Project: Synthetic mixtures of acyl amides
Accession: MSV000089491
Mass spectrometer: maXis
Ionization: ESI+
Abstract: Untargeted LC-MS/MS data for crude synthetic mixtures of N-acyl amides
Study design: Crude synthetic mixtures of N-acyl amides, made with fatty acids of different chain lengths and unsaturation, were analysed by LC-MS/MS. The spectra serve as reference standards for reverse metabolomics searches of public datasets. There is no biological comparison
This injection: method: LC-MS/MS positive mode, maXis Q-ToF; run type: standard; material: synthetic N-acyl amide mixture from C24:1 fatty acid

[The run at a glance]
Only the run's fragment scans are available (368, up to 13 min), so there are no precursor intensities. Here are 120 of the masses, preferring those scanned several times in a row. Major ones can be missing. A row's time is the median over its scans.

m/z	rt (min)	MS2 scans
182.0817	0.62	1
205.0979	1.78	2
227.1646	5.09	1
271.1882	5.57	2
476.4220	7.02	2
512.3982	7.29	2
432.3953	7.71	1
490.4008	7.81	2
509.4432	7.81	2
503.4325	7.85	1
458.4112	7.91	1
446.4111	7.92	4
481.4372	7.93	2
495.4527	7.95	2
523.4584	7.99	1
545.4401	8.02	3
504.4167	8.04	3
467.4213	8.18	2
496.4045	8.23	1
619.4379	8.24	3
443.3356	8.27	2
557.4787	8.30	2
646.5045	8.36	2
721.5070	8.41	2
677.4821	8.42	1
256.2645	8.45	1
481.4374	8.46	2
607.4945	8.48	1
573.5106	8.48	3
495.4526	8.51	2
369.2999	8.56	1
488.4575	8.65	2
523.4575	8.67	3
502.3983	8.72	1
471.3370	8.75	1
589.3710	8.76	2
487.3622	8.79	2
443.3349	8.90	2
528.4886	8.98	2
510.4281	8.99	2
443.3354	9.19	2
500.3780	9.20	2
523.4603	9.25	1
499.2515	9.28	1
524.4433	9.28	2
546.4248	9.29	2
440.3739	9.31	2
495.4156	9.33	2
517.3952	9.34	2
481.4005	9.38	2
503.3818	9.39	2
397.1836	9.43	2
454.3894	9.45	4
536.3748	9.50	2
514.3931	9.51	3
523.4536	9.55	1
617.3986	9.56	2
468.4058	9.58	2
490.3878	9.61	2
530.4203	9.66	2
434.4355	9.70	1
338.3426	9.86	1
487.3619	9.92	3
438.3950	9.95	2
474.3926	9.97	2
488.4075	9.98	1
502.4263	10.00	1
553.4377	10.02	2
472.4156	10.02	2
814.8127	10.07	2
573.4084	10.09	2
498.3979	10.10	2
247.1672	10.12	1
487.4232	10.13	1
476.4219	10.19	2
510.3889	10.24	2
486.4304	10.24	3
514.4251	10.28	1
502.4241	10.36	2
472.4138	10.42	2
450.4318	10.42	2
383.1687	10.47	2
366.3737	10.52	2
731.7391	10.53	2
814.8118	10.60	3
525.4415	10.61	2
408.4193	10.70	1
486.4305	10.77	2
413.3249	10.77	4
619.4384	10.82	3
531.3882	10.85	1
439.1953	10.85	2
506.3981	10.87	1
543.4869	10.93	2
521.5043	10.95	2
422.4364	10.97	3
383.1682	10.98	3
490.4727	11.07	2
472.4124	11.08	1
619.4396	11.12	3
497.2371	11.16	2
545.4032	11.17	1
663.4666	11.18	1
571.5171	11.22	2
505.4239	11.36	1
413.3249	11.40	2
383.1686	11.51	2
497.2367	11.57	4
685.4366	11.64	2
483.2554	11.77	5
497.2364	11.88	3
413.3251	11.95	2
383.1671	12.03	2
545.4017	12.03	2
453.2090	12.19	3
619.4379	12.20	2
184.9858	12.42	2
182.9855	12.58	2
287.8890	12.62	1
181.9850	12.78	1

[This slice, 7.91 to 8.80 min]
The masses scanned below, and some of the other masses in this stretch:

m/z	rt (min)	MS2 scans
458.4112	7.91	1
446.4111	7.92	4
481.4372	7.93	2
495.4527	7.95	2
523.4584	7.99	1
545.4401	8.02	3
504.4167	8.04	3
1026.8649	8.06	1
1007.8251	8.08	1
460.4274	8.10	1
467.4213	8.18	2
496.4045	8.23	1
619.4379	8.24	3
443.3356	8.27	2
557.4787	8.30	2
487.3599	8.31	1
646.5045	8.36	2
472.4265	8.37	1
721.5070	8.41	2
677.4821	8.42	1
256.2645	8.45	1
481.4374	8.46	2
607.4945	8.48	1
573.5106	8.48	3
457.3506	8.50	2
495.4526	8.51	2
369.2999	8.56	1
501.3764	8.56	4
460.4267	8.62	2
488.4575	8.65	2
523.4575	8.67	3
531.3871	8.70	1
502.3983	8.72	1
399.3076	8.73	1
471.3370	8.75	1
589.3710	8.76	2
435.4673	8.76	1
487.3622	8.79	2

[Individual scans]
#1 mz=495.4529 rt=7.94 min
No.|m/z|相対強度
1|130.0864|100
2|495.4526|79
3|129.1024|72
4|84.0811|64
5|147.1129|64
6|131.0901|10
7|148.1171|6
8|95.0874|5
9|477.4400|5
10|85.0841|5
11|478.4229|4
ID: Likely formula C30H58N2O3 ([M+H]+, ion C30H59N2O3+). Likely class: Carboxylic acids and derivatives.
Fragment ions:
84.0811: C5H10N+
129.1024: C6H13N2O+
130.0864: C6H12NO2+
147.1129: C6H15N2O2+
477.4400: C30H57N2O2+ (loss of H2O)
495.4526: C30H59N2O3+ (precursor)

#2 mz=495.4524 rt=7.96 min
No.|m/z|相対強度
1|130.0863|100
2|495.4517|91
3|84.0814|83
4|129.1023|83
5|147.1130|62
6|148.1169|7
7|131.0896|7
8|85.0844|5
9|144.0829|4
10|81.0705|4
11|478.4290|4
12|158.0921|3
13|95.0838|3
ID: Likely formula C30H58N2O3 ([M+H]+, ion C30H59N2O3+). Likely class: Carboxylic acids and derivatives.
Fragment ions:
84.0814: C5H10N+
129.1023: C6H13N2O+
130.0863: C6H12NO2+
147.1130: C6H15N2O2+
495.4517: C30H59N2O3+ (precursor)

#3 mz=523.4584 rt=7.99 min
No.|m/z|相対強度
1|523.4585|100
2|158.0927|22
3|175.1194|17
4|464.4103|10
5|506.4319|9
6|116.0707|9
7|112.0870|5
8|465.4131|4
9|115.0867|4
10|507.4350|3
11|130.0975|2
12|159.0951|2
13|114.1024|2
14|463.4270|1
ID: Likely formula C30H58N4O3 ([M+H]+, ion C30H59N4O3+). Likely class: Carboxylic acids and derivatives.
Fragment ions:
112.0870: C5H10N3+
114.1024: C5H12N3+
115.0867: C5H11N2O+
116.0707: C5H10NO2+
130.0975: C5H12N3O+
158.0927: C6H12N3O2+
175.1194: C6H15N4O2+
463.4270: C29H55N2O2+ (loss of CH4N2O)
464.4103: C29H54NO3+ (loss of CH5N3)
506.4319: C30H56N3O3+ (loss of NH3)
523.4585: C30H59N4O3+ (precursor)

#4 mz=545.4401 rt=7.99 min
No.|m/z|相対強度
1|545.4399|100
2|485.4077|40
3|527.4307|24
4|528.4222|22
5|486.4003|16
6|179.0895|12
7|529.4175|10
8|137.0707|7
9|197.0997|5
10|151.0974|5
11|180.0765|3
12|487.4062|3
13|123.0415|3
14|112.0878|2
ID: Comes out with scan 3, and the two masses fit one molecule, C30H58N4O3, as [M+H]+ there and [M+Na]+ here. So this ion is probably C30H58N4NaO3+.
Fragment ions:
112.0878: C5H10N3+
137.0707: C7H9N2O+
151.0974: C7H11N4+
180.0765: C8H10N3O2+
485.4077: C29H54N2NaO2+ (loss of CH4N2O)
527.4307: C30H56N4NaO2+ (loss of H2O)
545.4399: C30H58N4NaO3+ (precursor)

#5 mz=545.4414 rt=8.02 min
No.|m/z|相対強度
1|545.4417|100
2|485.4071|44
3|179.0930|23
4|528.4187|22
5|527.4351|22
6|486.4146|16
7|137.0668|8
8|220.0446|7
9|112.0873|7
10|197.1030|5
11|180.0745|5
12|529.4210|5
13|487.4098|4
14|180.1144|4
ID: Elutes with scan 3, and the two masses fit one molecule, C30H58N4O3, as [M+H]+ there and [M+Na]+ here. From this scan alone: Best ion formula, uncertain: C32H57N4O3+. This ion alone may not settle the call.
Fragment ions:
112.0873: C5H10N3+
179.0930: C8H11N4O+
197.1030: C8H13N4O2+
527.4351: C32H55N4O2+ (loss of H2O)
528.4187: C32H54N3O3+ (loss of NH3)
545.4417: C32H57N4O3+ (precursor)

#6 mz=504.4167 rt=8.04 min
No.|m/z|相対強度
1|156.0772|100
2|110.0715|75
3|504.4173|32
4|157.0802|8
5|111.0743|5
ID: Ion formula C30H54N3O3+; adduct and structure open. Likely class: Carboxylic acids and derivatives.
Fragment ions:
110.0715: C5H8N3+
156.0772: C6H10N3O2+
504.4173: C30H54N3O3+ (precursor)

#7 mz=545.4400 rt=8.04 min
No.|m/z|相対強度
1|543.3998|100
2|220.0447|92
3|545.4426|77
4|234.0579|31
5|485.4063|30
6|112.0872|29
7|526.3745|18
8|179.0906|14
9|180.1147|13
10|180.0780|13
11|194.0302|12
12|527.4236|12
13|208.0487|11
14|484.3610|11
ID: Comes out with scan 3, and the two masses fit one molecule, C30H58N4O3, as [M+H]+ there and [M+Na]+ here. That would make the ion C30H58N4NaO3+.

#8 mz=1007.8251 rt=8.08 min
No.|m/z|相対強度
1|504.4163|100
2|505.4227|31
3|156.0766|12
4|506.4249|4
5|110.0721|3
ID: Likely formula C30H53N3O3 ([2M+H]+, ion C60H107N6O6+). Likely class: Carboxylic acids and derivatives. This ion alone may not settle the call.
Fragment ions:
156.0766: C6H10N3O2+
504.4163: C30H54N3O3+

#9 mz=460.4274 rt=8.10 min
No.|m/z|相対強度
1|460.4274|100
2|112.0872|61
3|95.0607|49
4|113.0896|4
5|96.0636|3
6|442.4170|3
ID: Likely formula C29H53N3O ([M+H]+, ion C29H54N3O+). Likely class: Fatty Acyls.
Candidates for C29H53N3O [M+H]+, with the chance of each:
C=CCCCCCCCCCCCCCCCCCCCCCC(=O)NCCc1ncc[nH]1 (in silico): 0.17
none of these: 0.83
Fragment ions:
95.0607: C5H7N2+
112.0872: C5H10N3+
442.4170: C29H52N3+ (loss of H2O)
460.4274: C29H54N3O+ (precursor)

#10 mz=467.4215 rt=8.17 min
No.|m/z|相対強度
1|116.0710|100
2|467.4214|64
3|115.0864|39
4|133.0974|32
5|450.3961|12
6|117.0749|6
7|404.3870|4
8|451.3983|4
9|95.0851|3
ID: Likely formula C28H54N2O3 ([M+H]+, ion C28H55N2O3+). Likely class: Carboxylic acids and derivatives.
Fragment ions:
115.0864: C5H11N2O+
116.0710: C5H10NO2+
133.0974: C5H13N2O2+
450.3961: C28H52NO3+ (loss of NH3)
467.4214: C28H55N2O3+ (precursor)

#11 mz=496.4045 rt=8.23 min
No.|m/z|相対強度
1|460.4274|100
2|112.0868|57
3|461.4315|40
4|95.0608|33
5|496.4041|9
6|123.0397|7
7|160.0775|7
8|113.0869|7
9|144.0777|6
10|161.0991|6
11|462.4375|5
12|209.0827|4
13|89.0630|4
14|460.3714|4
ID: Losses from the precursor: HCl to 460.4274. Fragments with one fitting formula: 112.0868 C5H10N3+, 95.0608 C5H7N2+.

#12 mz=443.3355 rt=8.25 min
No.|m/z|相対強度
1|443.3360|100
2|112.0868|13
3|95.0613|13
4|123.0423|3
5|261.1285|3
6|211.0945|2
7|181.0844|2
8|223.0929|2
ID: Fragments with one fitting formula: 112.0868 C5H10N3+, 95.0613 C5H7N2+.

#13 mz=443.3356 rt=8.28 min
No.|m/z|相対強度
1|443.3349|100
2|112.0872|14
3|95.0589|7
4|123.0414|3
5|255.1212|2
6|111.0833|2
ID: Best ion formula, uncertain: C28H44NO3+. What was isolated is the M+1 isotope of that ion.

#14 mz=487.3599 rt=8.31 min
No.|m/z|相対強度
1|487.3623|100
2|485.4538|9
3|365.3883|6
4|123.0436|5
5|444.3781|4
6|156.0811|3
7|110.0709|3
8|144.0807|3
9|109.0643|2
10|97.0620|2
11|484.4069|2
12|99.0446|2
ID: Fragments with one fitting formula: 156.0811 C11H10N+, 144.0807 C10H10N+, 110.0709 C5H8N3+, 99.0446 C5H7O2+.

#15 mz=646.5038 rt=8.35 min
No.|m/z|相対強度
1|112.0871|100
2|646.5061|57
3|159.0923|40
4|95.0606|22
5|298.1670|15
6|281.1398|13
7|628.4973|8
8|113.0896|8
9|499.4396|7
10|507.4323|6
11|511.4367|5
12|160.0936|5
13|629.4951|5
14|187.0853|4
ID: Fragments with one fitting formula: 159.0923 C10H11N2+, 112.0871 C5H10N3+, 95.0606 C5H7N2+.

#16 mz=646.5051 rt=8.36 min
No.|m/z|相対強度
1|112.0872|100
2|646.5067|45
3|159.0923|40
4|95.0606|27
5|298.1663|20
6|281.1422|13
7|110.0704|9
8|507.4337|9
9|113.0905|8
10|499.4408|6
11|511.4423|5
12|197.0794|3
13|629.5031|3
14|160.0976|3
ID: Fragments with one fitting formula: 159.0923 C10H11N2+, 112.0872 C5H10N3+, 95.0606 C5H7N2+.

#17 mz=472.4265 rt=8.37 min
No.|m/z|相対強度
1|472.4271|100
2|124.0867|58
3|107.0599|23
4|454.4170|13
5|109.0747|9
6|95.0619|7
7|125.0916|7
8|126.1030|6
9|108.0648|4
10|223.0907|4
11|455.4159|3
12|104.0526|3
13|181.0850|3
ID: Ion formula C30H54N3O+; adduct and structure open.
Fragment ions:
107.0599: C6H7N2+
124.0867: C6H10N3+
126.1030: C6H12N3+
454.4170: C30H52N3+ (loss of H2O)
472.4271: C30H54N3O+ (precursor)

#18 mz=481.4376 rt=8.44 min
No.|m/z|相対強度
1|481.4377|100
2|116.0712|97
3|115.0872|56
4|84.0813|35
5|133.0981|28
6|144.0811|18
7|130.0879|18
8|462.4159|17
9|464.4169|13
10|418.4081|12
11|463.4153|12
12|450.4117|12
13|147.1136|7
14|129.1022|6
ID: A weak lead: FA 24:1 amide of ornithine, C29H56N2O3, [M+H]+. This scan alone may not settle the call.
Fragment ions:
84.0813: C5H10N+
115.0872: C5H11N2O+
116.0712: C5H10NO2+
129.1022: C6H13N2O+
133.0981: C5H13N2O2+
144.0811: C10H10N+
147.1136: C6H15N2O2+
481.4377: C29H57N2O3+ (precursor)

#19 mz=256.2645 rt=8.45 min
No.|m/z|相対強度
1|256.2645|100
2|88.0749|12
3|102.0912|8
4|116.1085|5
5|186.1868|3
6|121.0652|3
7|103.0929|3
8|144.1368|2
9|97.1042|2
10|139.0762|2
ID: Ion formula C16H34NO+; adduct and structure open. This scan alone may not settle the call.

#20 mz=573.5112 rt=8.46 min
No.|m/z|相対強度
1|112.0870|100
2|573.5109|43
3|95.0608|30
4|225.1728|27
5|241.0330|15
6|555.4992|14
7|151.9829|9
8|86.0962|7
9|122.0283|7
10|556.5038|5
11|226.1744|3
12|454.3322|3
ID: Ranked ion formulas (unconfirmed): C35H65N4O2+ 0.11. Losses from the precursor: H2O to 555.4992. Fragments with one fitting formula: 112.0870 C5H10N3+, 95.0608 C5H7N2+, 86.0962 C5H12N+.

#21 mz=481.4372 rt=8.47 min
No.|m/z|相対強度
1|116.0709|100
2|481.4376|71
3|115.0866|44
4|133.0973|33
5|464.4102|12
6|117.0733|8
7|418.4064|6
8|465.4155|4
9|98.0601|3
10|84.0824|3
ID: Likely formula C29H56N2O3 ([M+H]+, ion C29H57N2O3+). Likely class: Carboxylic acids and derivatives.
Fragment ions:
115.0866: C5H11N2O+
116.0709: C5H10NO2+
133.0973: C5H13N2O2+
418.4064: C28H52NO+ (loss of CH5NO2)
464.4102: C29H54NO3+ (loss of NH3)
481.4376: C29H57N2O3+ (precursor)

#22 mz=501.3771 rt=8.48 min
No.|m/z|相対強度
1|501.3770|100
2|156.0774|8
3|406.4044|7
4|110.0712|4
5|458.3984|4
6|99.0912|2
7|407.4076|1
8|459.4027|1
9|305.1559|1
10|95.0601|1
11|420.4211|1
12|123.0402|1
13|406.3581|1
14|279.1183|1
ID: Fragments with one fitting formula: 110.0712 C5H8N3+, 99.0912 C5H11N2+, 95.0601 C5H7N2+.

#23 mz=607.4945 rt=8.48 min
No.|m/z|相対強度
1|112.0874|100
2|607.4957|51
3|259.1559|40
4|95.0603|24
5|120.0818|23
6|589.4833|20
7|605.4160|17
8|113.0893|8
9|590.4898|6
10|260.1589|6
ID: Losses from the precursor: H2O to 589.4833. Fragments with one fitting formula: 95.0603 C5H7N2+.

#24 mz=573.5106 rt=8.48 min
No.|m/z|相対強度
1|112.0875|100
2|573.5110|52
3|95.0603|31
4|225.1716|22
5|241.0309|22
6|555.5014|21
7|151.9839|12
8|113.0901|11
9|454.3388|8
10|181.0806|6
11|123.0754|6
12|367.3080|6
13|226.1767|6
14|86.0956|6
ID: Ranked ion formulas (unconfirmed): C35H65N4O2+ 0.10. Losses from the precursor: H2O to 555.5014. Fragments with one fitting formula: 95.0603 C5H7N2+.

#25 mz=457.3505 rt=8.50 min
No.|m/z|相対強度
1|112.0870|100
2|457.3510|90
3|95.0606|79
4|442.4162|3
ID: Ranked ion formulas (unconfirmed): C22H45N6O4+ 0.16. Fragments with one fitting formula: 112.0870 C5H10N3+, 95.0606 C5H7N2+.

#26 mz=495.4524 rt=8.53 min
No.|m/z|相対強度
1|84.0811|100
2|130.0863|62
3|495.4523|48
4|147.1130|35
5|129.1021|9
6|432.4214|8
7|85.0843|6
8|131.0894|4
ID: Likely formula C30H58N2O3 ([M+H]+, ion C30H59N2O3+). Likely class: Carboxylic acids and derivatives.
Fragment ions:
84.0811: C5H10N+
129.1021: C6H13N2O+
130.0863: C6H12NO2+
147.1130: C6H15N2O2+
432.4214: C29H54NO+ (loss of CH5NO2)
495.4523: C30H59N2O3+ (precursor)

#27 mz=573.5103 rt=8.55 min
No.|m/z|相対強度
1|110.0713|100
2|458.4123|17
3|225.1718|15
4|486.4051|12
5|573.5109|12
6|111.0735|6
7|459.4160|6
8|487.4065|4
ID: Ranked ion formulas (unconfirmed): C35H65N4O2+ 0.15. Fragments with one fitting formula: 110.0713 C5H8N3+.

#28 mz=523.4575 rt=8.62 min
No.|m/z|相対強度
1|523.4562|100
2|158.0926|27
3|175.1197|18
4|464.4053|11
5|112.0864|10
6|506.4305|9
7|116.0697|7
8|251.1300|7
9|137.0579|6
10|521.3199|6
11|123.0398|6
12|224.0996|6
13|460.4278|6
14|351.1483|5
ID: Likely formula C30H58N4O3 ([M+H]+, ion C30H59N4O3+). Likely class: Carboxylic acids and derivatives.
Fragment ions:
112.0864: C5H10N3+
137.0579: C6H7N3O+•
158.0926: C6H12N3O2+
175.1197: C6H15N4O2+
460.4278: C29H54N3O+ (loss of CH5NO2)
506.4305: C30H56N3O3+ (loss of NH3)
523.4562: C30H59N4O3+ (precursor)

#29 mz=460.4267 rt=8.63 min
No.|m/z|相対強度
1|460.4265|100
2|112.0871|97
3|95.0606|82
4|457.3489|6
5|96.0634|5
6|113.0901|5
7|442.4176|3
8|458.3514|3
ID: Ion formula C29H54N3O+; adduct and structure open. Likely class: Fatty Acyls.
Fragment ions:
95.0606: C5H7N2+
112.0871: C5H10N3+
460.4265: C29H54N3O+ (precursor)

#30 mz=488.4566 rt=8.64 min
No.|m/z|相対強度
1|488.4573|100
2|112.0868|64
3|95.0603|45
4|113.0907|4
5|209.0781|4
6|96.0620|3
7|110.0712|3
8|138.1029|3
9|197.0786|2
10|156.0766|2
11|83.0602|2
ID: Ion formula C31H58N3O+; adduct and structure open. Likely class: Fatty Acyls.
Fragment ions:
95.0603: C5H7N2+
110.0712: C5H8N3+
112.0868: C5H10N3+
138.1029: C7H12N3+
488.4573: C31H58N3O+ (precursor)

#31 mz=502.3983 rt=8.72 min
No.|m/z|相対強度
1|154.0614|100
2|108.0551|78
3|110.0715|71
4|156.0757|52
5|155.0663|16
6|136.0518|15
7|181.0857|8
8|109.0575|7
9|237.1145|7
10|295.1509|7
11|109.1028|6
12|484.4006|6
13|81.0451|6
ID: Fragments with one fitting formula: 154.0614 C6H8N3O2+, 110.0715 C5H8N3+, 108.0551 C5H6N3+, 81.0451 C4H5N2+.

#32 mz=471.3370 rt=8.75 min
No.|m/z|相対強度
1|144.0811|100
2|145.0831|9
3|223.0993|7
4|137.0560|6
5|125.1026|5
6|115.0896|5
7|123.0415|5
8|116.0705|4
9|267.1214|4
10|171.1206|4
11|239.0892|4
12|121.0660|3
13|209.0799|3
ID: Likely formula C32H42N2O ([M+H]+, ion C32H43N2O+).
Fragment ions:
144.0811: C10H10N+

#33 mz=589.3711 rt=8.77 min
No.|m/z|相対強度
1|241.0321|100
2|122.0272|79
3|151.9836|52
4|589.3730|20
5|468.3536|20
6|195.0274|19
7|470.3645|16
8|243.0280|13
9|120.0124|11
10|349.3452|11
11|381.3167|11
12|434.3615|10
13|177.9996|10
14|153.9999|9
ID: Unassigned.

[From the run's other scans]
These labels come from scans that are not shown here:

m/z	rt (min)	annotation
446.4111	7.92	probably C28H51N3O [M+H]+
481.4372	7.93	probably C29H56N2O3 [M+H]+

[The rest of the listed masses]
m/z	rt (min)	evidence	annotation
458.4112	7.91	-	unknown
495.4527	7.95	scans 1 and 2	probably C30H58N2O3 [M+H]+
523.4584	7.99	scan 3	probably C30H58N4O3 [M+H]+
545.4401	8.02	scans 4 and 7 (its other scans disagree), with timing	probably [M+Na]+ of the molecule that gives 523.4584 (C30H58N4O3)
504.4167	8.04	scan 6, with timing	probably [M+H]+ of the molecule that gives 1007.8251 (C30H53N3O3)
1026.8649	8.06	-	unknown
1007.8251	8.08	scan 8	probably C30H53N3O3 [2M+H]+
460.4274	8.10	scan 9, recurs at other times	probably C29H53N3O [M+H]+ (perhaps background, or a peak's tail)
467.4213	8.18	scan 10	probably C28H54N2O3 [M+H]+
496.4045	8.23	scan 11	unknown
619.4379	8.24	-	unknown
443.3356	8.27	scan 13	perhaps an isotope peak of C28H44NO3+
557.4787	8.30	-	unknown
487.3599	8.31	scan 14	unknown
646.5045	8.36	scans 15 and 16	unknown
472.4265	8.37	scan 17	C30H54N3O+
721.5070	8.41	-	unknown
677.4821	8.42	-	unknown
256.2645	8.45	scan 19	probably C16H34NO+
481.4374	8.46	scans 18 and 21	tentatively FA 24:1 amide of ornithine, C29H56N2O3 [M+H]+
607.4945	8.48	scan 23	unknown
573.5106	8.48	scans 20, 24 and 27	unknown
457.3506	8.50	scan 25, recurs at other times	unknown (perhaps background, or a peak's tail)
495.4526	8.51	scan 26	probably C30H58N2O3 [M+H]+
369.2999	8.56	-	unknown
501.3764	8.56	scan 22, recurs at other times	unknown (perhaps background, or a peak's tail)
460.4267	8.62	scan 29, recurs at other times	C29H54N3O+ (perhaps background, or a peak's tail)
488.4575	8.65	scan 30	C31H58N3O+
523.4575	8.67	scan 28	probably C30H58N4O3 [M+H]+
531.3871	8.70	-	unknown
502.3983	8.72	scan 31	unknown
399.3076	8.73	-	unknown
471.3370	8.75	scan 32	probably C32H42N2O [M+H]+
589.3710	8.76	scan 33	unknown
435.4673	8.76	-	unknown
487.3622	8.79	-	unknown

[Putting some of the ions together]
- At 7.99 min, 2 masses probably come from one molecule, C30H58N4O3: 523.4584 [M+H]+ and 545.4401 [M+Na]+.
- At 8.08 min, 2 masses probably come from one molecule, C30H53N3O3: 1007.8251 [2M+H]+ and 504.4167 [M+H]+.